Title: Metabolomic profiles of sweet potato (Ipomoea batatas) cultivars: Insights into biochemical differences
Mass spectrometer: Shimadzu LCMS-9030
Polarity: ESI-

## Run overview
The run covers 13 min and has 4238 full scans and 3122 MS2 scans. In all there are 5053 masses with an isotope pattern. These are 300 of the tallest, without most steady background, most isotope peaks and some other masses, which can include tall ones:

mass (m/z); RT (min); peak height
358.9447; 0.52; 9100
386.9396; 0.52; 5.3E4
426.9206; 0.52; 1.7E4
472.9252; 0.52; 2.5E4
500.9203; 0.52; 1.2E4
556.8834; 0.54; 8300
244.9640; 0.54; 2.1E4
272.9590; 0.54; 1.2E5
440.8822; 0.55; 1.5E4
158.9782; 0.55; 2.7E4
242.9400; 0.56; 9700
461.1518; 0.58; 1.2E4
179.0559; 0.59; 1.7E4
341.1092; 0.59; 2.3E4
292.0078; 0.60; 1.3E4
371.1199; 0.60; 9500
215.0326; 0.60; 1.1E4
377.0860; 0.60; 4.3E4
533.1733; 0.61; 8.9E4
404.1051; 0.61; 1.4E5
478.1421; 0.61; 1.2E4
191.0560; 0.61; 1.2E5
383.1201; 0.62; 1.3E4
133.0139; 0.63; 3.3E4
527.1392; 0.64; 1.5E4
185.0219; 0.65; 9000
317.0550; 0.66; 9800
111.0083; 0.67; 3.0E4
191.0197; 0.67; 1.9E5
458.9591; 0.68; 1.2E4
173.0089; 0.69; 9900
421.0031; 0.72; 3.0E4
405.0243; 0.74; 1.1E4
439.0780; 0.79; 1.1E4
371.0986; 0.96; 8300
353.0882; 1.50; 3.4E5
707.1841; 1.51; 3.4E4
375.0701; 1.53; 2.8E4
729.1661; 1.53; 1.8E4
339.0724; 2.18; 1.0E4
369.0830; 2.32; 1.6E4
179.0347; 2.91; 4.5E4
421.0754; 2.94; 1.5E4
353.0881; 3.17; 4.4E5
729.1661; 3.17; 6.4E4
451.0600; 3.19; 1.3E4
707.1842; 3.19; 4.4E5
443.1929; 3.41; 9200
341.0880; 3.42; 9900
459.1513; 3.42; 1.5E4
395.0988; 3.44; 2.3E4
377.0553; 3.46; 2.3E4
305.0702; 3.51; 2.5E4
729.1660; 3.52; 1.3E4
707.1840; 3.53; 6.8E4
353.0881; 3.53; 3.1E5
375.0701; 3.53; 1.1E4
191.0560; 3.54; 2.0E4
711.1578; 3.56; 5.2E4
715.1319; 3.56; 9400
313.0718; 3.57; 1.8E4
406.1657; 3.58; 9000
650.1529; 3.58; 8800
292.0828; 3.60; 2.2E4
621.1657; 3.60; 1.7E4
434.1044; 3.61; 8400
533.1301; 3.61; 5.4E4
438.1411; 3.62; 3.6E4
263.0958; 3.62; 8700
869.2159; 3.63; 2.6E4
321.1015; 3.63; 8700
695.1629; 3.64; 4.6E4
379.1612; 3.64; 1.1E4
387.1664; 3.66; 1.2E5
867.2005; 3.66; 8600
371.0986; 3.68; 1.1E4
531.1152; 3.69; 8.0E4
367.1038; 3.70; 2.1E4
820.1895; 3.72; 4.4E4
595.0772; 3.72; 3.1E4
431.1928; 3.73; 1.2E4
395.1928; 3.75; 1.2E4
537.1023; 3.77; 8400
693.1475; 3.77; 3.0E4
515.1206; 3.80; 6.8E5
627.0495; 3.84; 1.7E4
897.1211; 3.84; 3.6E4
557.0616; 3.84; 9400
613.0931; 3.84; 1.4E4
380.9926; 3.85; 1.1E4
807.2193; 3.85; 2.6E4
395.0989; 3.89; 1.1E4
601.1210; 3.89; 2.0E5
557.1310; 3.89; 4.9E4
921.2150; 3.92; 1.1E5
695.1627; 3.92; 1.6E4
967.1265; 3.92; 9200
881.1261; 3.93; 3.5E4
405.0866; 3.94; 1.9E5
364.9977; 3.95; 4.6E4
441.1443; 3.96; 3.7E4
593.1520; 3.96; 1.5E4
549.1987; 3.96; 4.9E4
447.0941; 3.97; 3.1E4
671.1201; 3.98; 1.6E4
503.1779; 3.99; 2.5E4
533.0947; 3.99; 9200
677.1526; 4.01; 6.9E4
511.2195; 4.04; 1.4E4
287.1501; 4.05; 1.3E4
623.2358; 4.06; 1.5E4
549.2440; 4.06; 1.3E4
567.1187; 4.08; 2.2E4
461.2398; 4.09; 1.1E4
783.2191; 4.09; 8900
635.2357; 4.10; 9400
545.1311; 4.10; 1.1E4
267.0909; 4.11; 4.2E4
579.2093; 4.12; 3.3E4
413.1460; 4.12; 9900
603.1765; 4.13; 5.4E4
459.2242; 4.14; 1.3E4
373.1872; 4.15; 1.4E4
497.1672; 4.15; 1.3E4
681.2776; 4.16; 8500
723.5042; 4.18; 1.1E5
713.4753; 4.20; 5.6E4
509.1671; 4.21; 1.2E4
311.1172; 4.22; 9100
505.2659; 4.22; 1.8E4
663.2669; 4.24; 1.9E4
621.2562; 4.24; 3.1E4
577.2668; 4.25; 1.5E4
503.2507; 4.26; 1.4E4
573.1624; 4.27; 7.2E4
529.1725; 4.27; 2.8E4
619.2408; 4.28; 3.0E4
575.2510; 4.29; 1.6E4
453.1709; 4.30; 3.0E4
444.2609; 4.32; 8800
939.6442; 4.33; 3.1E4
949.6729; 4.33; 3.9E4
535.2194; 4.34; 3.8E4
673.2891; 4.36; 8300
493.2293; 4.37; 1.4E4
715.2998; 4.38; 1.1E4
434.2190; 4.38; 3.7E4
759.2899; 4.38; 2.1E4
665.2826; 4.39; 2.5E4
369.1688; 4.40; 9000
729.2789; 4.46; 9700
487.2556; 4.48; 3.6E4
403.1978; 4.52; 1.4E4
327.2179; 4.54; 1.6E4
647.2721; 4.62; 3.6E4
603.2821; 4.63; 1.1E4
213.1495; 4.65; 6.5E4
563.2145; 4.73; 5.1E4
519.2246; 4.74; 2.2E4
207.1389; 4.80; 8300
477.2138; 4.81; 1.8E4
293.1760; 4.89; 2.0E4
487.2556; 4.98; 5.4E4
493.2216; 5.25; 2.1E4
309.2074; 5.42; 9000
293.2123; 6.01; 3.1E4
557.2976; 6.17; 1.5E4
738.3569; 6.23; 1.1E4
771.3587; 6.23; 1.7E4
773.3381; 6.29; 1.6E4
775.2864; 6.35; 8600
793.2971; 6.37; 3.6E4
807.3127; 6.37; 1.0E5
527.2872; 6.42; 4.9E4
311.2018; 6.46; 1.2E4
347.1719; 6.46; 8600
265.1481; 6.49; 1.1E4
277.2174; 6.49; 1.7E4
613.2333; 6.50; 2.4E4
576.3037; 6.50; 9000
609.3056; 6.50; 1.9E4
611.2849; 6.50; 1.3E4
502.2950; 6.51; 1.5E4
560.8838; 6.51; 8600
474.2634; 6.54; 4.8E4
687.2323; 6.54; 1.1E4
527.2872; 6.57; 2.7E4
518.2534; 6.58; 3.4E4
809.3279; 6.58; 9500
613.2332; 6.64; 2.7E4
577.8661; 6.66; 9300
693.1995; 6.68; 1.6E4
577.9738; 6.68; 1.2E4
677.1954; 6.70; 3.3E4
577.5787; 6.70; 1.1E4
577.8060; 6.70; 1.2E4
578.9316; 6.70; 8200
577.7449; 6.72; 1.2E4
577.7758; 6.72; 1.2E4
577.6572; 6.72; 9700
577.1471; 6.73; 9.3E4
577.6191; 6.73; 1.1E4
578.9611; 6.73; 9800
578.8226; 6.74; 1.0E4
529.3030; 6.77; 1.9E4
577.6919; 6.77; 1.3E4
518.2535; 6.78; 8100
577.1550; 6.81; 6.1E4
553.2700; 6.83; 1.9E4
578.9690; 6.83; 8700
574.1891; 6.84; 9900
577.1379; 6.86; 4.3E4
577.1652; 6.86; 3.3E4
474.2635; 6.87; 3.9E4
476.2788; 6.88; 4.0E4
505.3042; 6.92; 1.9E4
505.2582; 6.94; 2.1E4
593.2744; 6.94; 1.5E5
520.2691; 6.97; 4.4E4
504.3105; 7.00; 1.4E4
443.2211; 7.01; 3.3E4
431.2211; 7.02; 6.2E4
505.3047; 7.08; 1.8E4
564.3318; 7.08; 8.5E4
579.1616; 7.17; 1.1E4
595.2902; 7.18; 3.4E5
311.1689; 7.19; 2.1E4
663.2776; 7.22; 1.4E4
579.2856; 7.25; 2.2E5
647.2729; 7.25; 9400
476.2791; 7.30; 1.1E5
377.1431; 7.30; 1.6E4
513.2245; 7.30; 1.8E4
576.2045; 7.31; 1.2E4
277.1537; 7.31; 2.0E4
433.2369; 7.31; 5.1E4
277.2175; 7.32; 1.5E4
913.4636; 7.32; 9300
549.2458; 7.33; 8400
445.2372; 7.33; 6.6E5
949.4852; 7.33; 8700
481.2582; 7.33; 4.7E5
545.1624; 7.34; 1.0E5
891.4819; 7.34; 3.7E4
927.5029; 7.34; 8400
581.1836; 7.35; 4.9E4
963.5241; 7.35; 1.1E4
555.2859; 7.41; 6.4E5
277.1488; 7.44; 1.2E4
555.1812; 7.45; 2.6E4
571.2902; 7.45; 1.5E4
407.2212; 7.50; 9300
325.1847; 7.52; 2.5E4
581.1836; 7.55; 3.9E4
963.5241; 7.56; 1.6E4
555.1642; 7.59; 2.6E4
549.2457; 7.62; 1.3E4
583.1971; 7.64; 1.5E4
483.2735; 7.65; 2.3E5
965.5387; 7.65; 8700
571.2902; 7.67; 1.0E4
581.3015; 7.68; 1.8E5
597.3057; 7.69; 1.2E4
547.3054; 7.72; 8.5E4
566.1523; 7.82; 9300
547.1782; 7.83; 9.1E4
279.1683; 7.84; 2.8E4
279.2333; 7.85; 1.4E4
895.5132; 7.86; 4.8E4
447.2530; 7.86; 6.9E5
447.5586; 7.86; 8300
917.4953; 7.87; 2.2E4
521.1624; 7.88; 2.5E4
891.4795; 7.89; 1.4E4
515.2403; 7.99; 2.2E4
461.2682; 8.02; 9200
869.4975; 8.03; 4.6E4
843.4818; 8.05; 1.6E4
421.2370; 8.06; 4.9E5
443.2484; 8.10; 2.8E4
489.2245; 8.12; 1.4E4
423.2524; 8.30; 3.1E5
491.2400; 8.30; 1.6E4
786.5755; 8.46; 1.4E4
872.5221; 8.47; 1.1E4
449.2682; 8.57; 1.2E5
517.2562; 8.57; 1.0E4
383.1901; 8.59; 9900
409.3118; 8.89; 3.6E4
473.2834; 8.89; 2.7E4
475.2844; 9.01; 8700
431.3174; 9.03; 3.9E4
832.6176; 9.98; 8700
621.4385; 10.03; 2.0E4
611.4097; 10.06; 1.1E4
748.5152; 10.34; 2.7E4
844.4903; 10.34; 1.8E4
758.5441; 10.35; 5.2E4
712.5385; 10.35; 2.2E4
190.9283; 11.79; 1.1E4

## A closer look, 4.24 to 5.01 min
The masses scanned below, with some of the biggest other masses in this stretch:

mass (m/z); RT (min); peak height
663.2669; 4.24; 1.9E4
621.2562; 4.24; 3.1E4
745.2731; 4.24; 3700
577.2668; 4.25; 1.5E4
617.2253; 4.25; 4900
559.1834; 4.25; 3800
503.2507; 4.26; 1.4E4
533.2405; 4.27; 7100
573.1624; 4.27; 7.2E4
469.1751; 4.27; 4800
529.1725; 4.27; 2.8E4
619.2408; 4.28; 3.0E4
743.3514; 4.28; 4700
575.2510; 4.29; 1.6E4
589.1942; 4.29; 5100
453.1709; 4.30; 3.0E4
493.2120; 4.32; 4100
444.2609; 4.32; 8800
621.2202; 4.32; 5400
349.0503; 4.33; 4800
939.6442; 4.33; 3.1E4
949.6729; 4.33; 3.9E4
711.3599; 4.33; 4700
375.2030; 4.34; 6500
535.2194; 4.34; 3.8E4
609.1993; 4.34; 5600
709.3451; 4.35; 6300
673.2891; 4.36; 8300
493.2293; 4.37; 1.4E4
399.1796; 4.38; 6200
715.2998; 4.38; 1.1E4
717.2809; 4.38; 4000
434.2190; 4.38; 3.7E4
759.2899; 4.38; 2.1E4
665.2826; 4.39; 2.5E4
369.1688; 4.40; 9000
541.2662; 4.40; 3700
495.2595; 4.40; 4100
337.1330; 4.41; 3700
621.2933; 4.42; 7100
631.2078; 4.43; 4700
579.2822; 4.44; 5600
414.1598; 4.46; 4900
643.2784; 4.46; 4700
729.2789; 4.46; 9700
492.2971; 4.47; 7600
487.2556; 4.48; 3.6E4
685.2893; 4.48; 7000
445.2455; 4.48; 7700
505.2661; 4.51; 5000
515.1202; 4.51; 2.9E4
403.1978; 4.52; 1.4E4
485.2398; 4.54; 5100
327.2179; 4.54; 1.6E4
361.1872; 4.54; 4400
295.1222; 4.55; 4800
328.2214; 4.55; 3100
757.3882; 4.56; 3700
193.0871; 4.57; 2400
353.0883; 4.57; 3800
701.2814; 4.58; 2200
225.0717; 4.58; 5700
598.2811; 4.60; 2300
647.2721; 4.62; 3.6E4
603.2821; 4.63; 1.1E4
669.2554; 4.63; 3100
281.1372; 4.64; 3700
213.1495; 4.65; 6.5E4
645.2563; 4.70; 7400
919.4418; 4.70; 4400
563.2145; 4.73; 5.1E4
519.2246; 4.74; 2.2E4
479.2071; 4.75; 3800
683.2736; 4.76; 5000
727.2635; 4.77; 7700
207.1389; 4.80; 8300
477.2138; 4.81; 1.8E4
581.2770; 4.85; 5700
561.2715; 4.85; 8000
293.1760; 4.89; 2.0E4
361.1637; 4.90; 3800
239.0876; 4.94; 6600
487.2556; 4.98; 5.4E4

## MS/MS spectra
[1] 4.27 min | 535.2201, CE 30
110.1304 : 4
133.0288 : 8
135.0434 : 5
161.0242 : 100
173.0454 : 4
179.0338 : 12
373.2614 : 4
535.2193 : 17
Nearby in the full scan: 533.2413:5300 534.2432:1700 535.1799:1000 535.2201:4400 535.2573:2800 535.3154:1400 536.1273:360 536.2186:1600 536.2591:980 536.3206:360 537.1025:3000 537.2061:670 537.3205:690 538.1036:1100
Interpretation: Fragments: 179.0338 C9H7O4-, 173.0454 C7H9O5-, 161.0242 C9H5O3-, 133.0288 C8H5O2-. Ion C27H35O11-, likely [M-H]- of C27H36O11; structure open.

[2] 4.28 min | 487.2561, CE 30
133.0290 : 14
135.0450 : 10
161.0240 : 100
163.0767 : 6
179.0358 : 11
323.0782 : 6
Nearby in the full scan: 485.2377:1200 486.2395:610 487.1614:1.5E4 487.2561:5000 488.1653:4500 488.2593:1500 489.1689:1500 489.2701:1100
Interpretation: Assigned product ions: 161.0240 C9H5O3-, 133.0290 C8H5O2-. Best ion formula, uncertain: C24H39O10-. The spectrum may be mixed.

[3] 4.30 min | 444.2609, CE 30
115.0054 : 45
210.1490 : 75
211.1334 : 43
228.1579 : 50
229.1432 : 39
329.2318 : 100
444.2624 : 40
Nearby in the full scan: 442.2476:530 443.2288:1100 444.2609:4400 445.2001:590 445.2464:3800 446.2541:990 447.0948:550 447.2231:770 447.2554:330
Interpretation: Ion C22H38NO8-, likely [M-H]- of C22H39NO8; structure open. Likely class: Carboxylic acids and derivatives.

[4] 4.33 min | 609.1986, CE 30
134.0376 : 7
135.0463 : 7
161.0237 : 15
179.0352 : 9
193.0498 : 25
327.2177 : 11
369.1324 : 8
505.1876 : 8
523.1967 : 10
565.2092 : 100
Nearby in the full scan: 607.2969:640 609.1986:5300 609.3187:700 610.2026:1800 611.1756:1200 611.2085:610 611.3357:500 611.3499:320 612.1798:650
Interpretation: Losses from the precursor: CO2 to 565.2092. Ranked ion formulas (unconfirmed): C32H33O12- 0.64. The first would be C32H34O12 as [M-H]-. Under C32H33O12-: peaks explained: 565.2092 C31H33O10-, 193.0498 C10H9O4-. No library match.

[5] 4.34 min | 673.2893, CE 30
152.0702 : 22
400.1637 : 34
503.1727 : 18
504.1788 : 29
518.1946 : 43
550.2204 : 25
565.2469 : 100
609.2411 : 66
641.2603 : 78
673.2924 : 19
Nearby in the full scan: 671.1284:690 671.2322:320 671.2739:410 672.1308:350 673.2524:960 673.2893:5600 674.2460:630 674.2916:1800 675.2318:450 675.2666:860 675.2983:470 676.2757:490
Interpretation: Losses from the precursor: CH4O to 641.2603. Fragment formulas: 641.2603 C35H37N4O8-, 565.2469 C33H33N4O5-. Ion C36H41N4O9-, likely [M-H]- of C36H42N4O9; structure open.

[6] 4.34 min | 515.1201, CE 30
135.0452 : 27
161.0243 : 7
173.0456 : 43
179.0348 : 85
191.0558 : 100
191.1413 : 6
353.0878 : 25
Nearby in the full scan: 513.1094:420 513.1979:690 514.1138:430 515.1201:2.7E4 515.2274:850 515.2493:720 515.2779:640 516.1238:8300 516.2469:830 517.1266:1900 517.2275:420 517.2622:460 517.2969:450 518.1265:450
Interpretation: Fragments: 191.0558 C7H11O6-, 179.0348 C9H7O4-. Likely 3,4-di-O-caffeoylquinic acid, O=C(C=Cc1ccc(O)c(O)c1)OC1CC(O)(C(=O)O)CC(O)C1OC(=O)C=Cc1ccc(O)c(O)c1 (C25H24O12, [M-H]-). Likely class: Organooxygen compounds.
Ranked candidates for C25H24O12 [M-H]-: 3,4-di-O-caffeoylquinic acid, O=C(C=Cc1ccc(O)c(O)c1)OC1CC(O)(C(=O)O)CC(O)C1OC(=O)C=Cc1ccc(O)c(O)c1, p=70%; Isochlorogenic acid A, O=C(C=Cc1ccc(O)c(O)c1)OC1CC(O)(C(=O)O)CC(OC(=O)C=Cc2ccc(O)c(O)c2)C1O, p=5%; none of these, p=25%

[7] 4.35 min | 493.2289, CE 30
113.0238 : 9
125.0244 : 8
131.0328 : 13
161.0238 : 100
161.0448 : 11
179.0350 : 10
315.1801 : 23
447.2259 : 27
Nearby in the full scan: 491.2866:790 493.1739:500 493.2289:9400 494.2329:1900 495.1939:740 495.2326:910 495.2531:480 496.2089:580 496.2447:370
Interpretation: Peaks explained: 315.1801 C16H27O6-, 161.0448 C6H9O5-, 161.0238 C9H5O3-. Ion formula C22H37O12-; adduct and structure open.

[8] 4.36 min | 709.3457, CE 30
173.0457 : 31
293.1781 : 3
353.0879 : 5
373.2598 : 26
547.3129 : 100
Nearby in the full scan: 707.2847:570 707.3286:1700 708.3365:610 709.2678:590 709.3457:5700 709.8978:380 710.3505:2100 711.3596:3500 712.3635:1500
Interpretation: Best ion formula, uncertain: C36H53O14-.

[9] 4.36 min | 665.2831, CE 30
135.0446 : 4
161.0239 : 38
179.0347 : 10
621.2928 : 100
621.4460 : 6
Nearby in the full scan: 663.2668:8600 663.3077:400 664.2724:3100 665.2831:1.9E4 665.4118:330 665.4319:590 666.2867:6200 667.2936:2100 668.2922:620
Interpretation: Assigned product ions: 621.2928 C32H45O12-, 179.0347 C9H7O4-, 161.0239 C9H5O3-. Ion C33H45O14-, likely [M-H]- of C33H46O14; structure open.

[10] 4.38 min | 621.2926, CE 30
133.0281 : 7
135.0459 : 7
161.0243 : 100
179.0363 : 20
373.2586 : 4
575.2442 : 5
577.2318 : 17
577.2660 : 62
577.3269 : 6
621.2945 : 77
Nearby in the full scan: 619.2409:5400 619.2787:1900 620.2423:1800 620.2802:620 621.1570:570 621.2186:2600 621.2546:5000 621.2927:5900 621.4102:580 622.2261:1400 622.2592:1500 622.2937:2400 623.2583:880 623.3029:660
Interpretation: Comes out with scan 9, which has this ion among its fragments, so it may be a piece formed before the scan. Going by this scan only: Assigned ions: 577.2660 C30H41O11-, 161.0243 C9H5O3-, 135.0459 C8H7O2-. Ion C32H45O12-, likely [M-H]- of C32H46O12; structure open.

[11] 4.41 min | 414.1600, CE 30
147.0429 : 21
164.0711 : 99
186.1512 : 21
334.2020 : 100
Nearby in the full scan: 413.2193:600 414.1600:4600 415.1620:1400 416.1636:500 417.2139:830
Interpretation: Losses from the precursor: SO3 to 334.2020. Fragments: 334.2020 C19H28NO4-, 164.0711 C9H10NO2-. Ion C19H28NO7S-, likely [M-H]- of C19H29NO7S; structure open.
Ranked candidates for C19H29NO7S [M-H]-: O=C(CCCCCCCCCOS(=O)(=O)O)NC(Cc1ccccc1)C(=O)O (in silico), p=14%; none of these, p=86%

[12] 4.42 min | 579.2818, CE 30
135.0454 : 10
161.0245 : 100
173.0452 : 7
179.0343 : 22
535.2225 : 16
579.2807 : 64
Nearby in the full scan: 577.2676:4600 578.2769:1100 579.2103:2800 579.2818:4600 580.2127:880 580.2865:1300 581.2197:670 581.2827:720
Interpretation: Fragments: 179.0343 C9H7O4-, 161.0245 C9H5O3-, 135.0454 C8H7O2-. [M-H]- of C30H44O11; a weak lead is CC(C)C1(O)CCC2(C)C(OC3OC(COC(=O)C=Cc4ccc(O)c(O)c4)C(O)C(O)C3O)CCC(C)(O)C2C1 or something close to it. Likely class: Prenol lipids.
Ranked candidates for C30H44O11 [M-H]-: CC(C)C1(O)CCC2(C)C(OC3OC(COC(=O)C=Cc4ccc(O)c(O)c4)C(O)C(O)C3O)CCC(C)(O)C2C1, p=32%; CC(C)C1CCC2(C)C(O)CCC(C)(O)C2C1OC1OC(COC(=O)C=Cc2ccc(O)c(O)c2)C(O)C(O)C1O (in silico), p=4%; none of these, p=64%

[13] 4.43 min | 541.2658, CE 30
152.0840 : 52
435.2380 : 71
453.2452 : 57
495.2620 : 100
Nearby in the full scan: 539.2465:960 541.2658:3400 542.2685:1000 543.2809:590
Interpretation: Peaks explained: 495.2620 C26H39O9-, 435.2380 C24H35O7-. Ion formula C27H41O11-; adduct and structure open.

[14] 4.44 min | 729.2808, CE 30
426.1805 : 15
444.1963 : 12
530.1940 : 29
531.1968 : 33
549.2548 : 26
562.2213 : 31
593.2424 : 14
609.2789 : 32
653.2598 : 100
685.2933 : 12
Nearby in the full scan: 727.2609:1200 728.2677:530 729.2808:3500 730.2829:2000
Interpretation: Peaks explained: 653.2598 C36H37N4O8-, 531.1968 C26H31N2O10-, 426.1805 C26H24N3O3-. Best ion formula, uncertain: C38H41N4O11-.

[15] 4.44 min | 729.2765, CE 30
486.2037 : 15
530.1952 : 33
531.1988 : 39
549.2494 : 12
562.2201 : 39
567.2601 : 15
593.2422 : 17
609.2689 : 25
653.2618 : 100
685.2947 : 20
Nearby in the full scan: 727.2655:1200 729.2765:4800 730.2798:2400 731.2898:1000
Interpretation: Fragment formulas: 653.2618 C36H37N4O8-, 486.2037 C28H28N3O5-. Best ion formula, uncertain: C38H41N4O11-.

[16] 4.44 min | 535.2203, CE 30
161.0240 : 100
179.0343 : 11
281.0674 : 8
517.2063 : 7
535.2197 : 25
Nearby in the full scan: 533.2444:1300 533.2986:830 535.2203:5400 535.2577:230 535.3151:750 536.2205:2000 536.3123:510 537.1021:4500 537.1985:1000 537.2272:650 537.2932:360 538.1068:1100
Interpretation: Assigned ions: 281.0674 C13H13O7-, 179.0343 C9H7O4-, 161.0240 C9H5O3-. Ion C27H35O11-, likely [M-H]- of C27H36O11; structure open.

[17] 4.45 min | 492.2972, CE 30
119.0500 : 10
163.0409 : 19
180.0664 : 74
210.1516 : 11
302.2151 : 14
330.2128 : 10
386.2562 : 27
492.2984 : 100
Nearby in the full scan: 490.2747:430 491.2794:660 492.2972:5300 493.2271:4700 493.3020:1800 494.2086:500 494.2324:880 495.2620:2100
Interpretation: Ion C27H42NO7-, likely [M-H]- of C27H43NO7; structure open.

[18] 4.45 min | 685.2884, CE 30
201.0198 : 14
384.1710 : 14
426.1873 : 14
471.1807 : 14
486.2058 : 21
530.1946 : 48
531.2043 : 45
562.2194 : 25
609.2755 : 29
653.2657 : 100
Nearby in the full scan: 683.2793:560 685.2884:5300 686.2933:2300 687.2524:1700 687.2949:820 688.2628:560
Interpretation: Fragment formulas: 486.2058 C33H28NO3-, 471.1807 C29H27O6-. Ion C37H41N4O9-, likely [M-H]- of C37H42N4O9; structure open. Likely class: Tetrapyrroles and derivatives.
Ranked candidates for C37H42N4O9 [M-H]-: C=CC1=C(C)C(Cc2[nH]c(C3c4[nH]c(Cc5[nH]c(C=O)c(C)c5CCOC(C)=O)c(C)c4C(=O)C3C(=O)OC)c(CCC(=O)O)c2C)NC1=O (in silico), p=20%; none of these, p=80%

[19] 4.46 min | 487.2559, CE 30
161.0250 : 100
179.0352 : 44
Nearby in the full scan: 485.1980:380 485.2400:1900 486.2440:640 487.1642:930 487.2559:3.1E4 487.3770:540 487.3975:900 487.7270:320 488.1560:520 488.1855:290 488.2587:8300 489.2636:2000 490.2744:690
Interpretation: Best ion formula, uncertain: C24H39O10-. This ion alone may not settle the call.

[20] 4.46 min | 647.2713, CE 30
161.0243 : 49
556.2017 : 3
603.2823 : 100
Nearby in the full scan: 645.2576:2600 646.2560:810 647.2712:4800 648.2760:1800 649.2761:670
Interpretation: Losses from the precursor: CO2 to 603.2823. Fragments: 603.2823 C32H43O11-, 161.0243 C9H5O3-. Ion formula C33H43O13-; adduct and structure open.

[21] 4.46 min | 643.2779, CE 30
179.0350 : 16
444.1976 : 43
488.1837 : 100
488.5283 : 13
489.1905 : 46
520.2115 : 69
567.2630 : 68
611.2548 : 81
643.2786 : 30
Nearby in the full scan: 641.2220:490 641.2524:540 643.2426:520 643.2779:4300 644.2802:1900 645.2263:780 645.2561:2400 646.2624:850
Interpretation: Fragments: 567.2630 C33H35N4O5-, 520.2115 C33H30NO5-. Ion C35H39N4O8-, likely [M-H]- of C35H40N4O8; structure open. Likely class: Tetrapyrroles and derivatives.

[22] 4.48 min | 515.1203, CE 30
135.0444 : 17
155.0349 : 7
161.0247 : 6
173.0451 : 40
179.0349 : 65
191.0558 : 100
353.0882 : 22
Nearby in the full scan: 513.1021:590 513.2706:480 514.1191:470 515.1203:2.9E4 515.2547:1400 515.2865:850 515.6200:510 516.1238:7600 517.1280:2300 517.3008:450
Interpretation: The precursor loses C9H6O3 (a caffeoyl unit) to 353.0882. Diagnostic: 191.0558 quinate, 179.0349 caffeate. C25H24O12, seen as [M-H]-. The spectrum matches 3,4-di-O-caffeoylquinic acid, O=C(C=Cc1ccc(O)c(O)c1)OC1CC(O)(C(=O)O)CC(O)C1OC(=O)C=Cc1ccc(O)c(O)c1 (MSI level 2). Ambiguous: Isochlorogenic acid A (O=C(C=Cc1ccc(O)c(O)c1)OC1CC(O)(C(=O)O)CC(OC(=O)C=Cc2ccc(O)c(O)c2)C1O) fits too. (Organic oxygen compounds > Organooxygen compounds)

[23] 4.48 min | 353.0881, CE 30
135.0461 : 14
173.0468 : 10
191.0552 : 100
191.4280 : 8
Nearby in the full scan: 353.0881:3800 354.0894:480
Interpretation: Likely Chlorogenic Acid, O=C(C=Cc1ccc(O)c(O)c1)OC1CC(O)(C(=O)O)CC(O)C1O (C16H18O9, [M-H]-).
Ranked candidates for C16H18O9 [M-H]-: Chlorogenic Acid, O=C(C=Cc1ccc(O)c(O)c1)OC1CC(O)(C(=O)O)CC(O)C1O, p=88%; none of these, p=12%

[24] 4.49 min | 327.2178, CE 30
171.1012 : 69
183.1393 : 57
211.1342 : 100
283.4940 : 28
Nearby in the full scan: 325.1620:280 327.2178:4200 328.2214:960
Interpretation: Fragment formulas: 211.1342 C12H19O3-, 183.1393 C11H19O2-. Best ion formula, uncertain: C18H31O5-.

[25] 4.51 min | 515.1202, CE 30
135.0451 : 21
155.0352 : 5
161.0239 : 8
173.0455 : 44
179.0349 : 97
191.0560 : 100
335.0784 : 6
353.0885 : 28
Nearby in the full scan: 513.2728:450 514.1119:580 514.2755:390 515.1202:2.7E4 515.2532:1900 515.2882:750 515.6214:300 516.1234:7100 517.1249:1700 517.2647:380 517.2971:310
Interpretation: Assigned ions: 191.0560 C7H11O6-, 179.0349 C9H7O4-, 173.0455 C7H9O5-. Likely 3,4-di-O-caffeoylquinic acid, O=C(C=Cc1ccc(O)c(O)c1)OC1CC(O)(C(=O)O)CC(O)C1OC(=O)C=Cc1ccc(O)c(O)c1 (C25H24O12, [M-H]-).
Ranked candidates for C25H24O12 [M-H]-: 3,4-di-O-caffeoylquinic acid, O=C(C=Cc1ccc(O)c(O)c1)OC1CC(O)(C(=O)O)CC(O)C1OC(=O)C=Cc1ccc(O)c(O)c1, p=70%; Isochlorogenic acid A, O=C(C=Cc1ccc(O)c(O)c1)OC1CC(O)(C(=O)O)CC(OC(=O)C=Cc2ccc(O)c(O)c2)C1O, p=5%; none of these, p=25%

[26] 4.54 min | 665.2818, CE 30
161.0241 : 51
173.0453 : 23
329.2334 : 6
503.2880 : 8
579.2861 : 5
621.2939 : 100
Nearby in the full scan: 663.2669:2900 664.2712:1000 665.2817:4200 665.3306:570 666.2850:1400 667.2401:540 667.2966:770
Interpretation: Assigned ions: 621.2939 C32H45O12-, 173.0453 C7H9O5-, 161.0241 C9H5O3-. Ion formula C33H45O14-; adduct and structure open. Likely class: Prenol lipids.

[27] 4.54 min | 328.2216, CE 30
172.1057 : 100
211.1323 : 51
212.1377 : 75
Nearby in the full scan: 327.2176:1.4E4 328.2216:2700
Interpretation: Ion formula C18H31O5-; adduct and structure open. What was isolated is the M+1 isotope of that ion.

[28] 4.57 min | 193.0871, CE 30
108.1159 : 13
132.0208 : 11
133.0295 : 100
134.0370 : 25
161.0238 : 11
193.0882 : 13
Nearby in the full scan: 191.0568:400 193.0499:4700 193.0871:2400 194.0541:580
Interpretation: Ion C11H13O3-, likely [M-H]- of C11H14O3; structure open. The spectrum may be mixed.

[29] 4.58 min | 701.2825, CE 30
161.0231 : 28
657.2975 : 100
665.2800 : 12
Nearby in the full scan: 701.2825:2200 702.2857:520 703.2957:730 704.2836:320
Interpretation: Best ion formula, uncertain: C37H41N4O10-. This ion alone may not settle the call.

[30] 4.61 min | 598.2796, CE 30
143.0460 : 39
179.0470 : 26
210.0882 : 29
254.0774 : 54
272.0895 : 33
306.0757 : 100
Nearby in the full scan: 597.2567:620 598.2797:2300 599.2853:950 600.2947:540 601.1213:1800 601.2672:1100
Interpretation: Best ion formula, uncertain: C28H44N3O9S-. Likely class: Carboxylic acids and derivatives. This scan alone may not settle the call.

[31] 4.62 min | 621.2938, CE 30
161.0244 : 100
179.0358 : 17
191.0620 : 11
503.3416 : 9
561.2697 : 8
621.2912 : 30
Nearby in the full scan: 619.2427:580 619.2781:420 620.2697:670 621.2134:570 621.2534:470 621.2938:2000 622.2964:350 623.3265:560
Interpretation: This mass peaks at the same time as that of scan 9, whose fragments include this mass, so it may be a piece broken off in the ion source. From this scan alone: Fragments: 561.2697 C30H41O10-, 179.0358 C9H7O4-, 161.0244 C9H5O3-. Best ion formula, uncertain: C32H45O12-.

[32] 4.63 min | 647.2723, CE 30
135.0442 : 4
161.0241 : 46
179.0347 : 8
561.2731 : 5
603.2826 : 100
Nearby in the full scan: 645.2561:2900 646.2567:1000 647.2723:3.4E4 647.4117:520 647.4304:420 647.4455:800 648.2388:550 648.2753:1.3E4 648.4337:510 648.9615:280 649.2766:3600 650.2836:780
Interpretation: Fragment formulas: 603.2826 C32H43O11-, 161.0241 C9H5O3-. Ion C33H43O13-, likely [M-H]- of C33H44O13; structure open.

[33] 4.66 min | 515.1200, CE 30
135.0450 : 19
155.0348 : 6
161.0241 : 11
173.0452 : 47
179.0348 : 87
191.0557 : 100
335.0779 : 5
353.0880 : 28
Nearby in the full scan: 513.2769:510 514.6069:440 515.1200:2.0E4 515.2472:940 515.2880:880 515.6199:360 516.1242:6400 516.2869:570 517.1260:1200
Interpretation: C25H24O12, seen as [M-H]-. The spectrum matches 3,4-di-O-caffeoylquinic acid, c1c(C=CC(=O)OC2C(O)CC(O)(C(=O)O)CC2OC(=O)C=Cc2ccc(O)c(O)c2)ccc(O)c1O (MSI level 2). Could also be Isochlorogenic acid A (O=C(C=Cc1ccc(O)c(O)c1)OC1CC(O)(C(=O)O)CC(OC(=O)C=Cc2ccc(O)c(O)c2)C1O). Class: Organooxygen compounds.

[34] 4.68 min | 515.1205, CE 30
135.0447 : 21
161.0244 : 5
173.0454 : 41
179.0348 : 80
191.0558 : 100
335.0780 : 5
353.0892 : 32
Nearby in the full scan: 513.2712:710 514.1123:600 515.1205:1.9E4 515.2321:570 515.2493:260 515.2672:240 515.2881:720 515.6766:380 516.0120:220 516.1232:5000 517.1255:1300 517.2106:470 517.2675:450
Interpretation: Fragment formulas: 191.0558 C7H11O6-, 179.0348 C9H7O4-. Likely 3,4-di-O-caffeoylquinic acid, O=C(C=Cc1ccc(O)c(O)c1)OC1CC(O)(C(=O)O)CC(O)C1OC(=O)C=Cc1ccc(O)c(O)c1 (C25H24O12, [M-H]-). Likely class: Organooxygen compounds.
Ranked candidates for C25H24O12 [M-H]-: 3,4-di-O-caffeoylquinic acid, O=C(C=Cc1ccc(O)c(O)c1)OC1CC(O)(C(=O)O)CC(O)C1OC(=O)C=Cc1ccc(O)c(O)c1, p=70%; Isochlorogenic acid A, O=C(C=Cc1ccc(O)c(O)c1)OC1CC(O)(C(=O)O)CC(OC(=O)C=Cc2ccc(O)c(O)c2)C1O, p=5%; none of these, p=25%

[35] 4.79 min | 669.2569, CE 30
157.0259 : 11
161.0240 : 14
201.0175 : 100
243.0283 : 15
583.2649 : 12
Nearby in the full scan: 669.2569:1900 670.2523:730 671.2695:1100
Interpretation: Elutes with scan 32, and the two masses fit one molecule, C33H44O13, as [M-H]- there and [M+Na-2H]- here. The ion is then C33H42NaO13-.

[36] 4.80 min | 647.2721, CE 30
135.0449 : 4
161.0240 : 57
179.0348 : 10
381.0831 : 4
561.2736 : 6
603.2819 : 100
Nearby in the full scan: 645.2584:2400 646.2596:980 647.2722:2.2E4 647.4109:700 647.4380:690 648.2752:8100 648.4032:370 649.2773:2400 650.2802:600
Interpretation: Fragments: 603.2819 C32H43O11-, 161.0240 C9H5O3-. Ion C33H43O13-, likely [M-H]- of C33H44O13; structure open.

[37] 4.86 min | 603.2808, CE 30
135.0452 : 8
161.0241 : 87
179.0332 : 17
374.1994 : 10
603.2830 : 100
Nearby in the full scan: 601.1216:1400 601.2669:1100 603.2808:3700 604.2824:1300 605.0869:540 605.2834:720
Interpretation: This mass peaks at the same time as that of scan 32, whose fragments include this mass, so it may be a piece broken off in the ion source. From this scan alone: Assigned product ions: 161.0241 C9H5O3-, 135.0452 C8H7O2-. Best ion formula, uncertain: C32H43O11-.

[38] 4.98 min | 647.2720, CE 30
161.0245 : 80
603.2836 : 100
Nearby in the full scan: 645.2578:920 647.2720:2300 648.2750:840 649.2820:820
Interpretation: Ion formula C33H43O13-; adduct and structure open.

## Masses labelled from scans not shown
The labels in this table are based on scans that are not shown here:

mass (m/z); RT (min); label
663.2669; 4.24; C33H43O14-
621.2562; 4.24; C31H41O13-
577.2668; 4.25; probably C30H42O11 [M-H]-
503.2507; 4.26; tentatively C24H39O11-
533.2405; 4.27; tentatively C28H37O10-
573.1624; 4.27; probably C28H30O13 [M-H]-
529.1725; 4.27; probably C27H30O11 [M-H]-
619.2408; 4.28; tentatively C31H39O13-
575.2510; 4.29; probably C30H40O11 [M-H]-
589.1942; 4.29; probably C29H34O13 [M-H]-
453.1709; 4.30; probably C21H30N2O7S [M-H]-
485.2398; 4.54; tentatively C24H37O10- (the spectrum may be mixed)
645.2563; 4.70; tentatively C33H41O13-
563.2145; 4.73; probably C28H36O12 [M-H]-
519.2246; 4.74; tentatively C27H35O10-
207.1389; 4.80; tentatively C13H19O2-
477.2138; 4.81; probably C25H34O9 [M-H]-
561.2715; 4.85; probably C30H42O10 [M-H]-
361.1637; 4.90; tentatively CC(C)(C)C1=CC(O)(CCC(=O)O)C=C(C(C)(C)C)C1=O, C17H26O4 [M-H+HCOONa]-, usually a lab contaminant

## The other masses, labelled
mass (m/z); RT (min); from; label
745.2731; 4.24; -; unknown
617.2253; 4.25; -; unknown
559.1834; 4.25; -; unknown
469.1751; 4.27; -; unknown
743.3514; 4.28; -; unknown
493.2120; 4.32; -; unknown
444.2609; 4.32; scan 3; probably C22H39NO8 [M-H]-
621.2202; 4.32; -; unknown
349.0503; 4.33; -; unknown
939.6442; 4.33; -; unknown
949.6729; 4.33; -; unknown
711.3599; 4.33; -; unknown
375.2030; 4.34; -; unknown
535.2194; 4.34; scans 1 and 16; probably C27H36O11 [M-H]-
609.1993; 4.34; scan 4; unknown
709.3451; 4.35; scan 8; tentatively C36H53O14-
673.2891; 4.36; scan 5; probably C36H42N4O9 [M-H]-
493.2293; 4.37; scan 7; C22H37O12-
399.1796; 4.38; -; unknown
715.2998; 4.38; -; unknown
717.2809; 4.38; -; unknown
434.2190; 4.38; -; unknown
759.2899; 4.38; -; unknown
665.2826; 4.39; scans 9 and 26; probably C33H46O14 [M-H]-
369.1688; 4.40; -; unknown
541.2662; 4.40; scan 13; C27H41O11-
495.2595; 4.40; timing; probably an in-source fragment of the molecule that gives 541.2662 (C27H41O11-)
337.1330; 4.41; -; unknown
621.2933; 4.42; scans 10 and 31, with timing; C32H45O12-, probably an in-source fragment of the molecule that gives 665.2826 (C33H46O14)
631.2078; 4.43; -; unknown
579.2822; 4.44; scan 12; tentatively CC(C)C1(O)CCC2(C)C(OC3OC(COC(=O)C=Cc4ccc(O)c(O)c4)C(O)C(O)C3O)CCC(C)(O)C2C1 or an isomer, C30H44O11 [M-H]-
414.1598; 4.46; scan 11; probably C19H29NO7S [M-H]-
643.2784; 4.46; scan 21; probably C35H40N4O8 [M-H]-
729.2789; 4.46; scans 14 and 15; tentatively C38H41N4O11-
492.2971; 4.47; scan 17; probably C27H43NO7 [M-H]-
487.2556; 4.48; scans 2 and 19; tentatively C24H39O10- (the spectrum may be mixed)
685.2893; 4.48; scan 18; probably C37H42N4O9 [M-H]-
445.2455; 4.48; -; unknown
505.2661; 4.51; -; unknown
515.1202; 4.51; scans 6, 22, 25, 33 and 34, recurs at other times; likely 3,4-di-O-caffeoylquinic acid, C25H24O12 [M-H]- (perhaps background, or a peak's tail)
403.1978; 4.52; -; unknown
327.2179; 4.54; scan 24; tentatively C18H31O5-
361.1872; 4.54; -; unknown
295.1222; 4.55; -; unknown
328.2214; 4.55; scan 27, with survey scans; probably an isotope peak of 327.2179
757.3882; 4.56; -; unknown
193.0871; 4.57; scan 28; probably C11H14O3 [M-H]- (the spectrum may be mixed)
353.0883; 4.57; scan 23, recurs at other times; likely Chlorogenic Acid, C16H18O9 [M-H]- (perhaps background, or a peak's tail)
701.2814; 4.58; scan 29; tentatively C37H41N4O10-
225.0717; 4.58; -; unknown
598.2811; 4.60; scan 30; tentatively C28H44N3O9S-
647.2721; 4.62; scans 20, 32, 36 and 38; probably C33H44O13 [M-H]-
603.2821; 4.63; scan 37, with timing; C32H43O11-, probably an in-source fragment of the molecule that gives 647.2721 (C33H44O13)
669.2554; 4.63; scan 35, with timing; probably [M+Na-2H]- of the molecule that gives 647.2721 (C33H44O13)
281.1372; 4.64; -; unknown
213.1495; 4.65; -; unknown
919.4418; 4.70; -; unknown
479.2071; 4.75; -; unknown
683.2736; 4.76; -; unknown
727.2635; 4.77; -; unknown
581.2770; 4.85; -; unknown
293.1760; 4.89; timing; probably [M-H]- of the molecule that gives 361.1637 (tentatively CC(C)(C)C1=CC(O)(CCC(=O)O)C=C(C(C)(C)C)C1=O), usually a lab contaminant
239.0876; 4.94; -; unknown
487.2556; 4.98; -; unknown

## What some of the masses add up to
- At 4.39 min, 2 masses probably come from one molecule, C33H46O14: 665.2826 [M-H]- and 621.2933 fragment.
- At 4.62 min, 3 masses probably come from one molecule, C33H44O13: 647.2721 [M-H]-, 669.2554 [M+Na-2H]- and 603.2821 fragment.
- At 4.90 min, 2 masses probably come from one molecule, tentatively CC(C)(C)C1=CC(O)(CCC(=O)O)C=C(C(C)(C)C)C1=O (C17H26O4), usually a lab contaminant: 361.1637 [M-H+HCOONa]- and 293.1760 [M-H]-.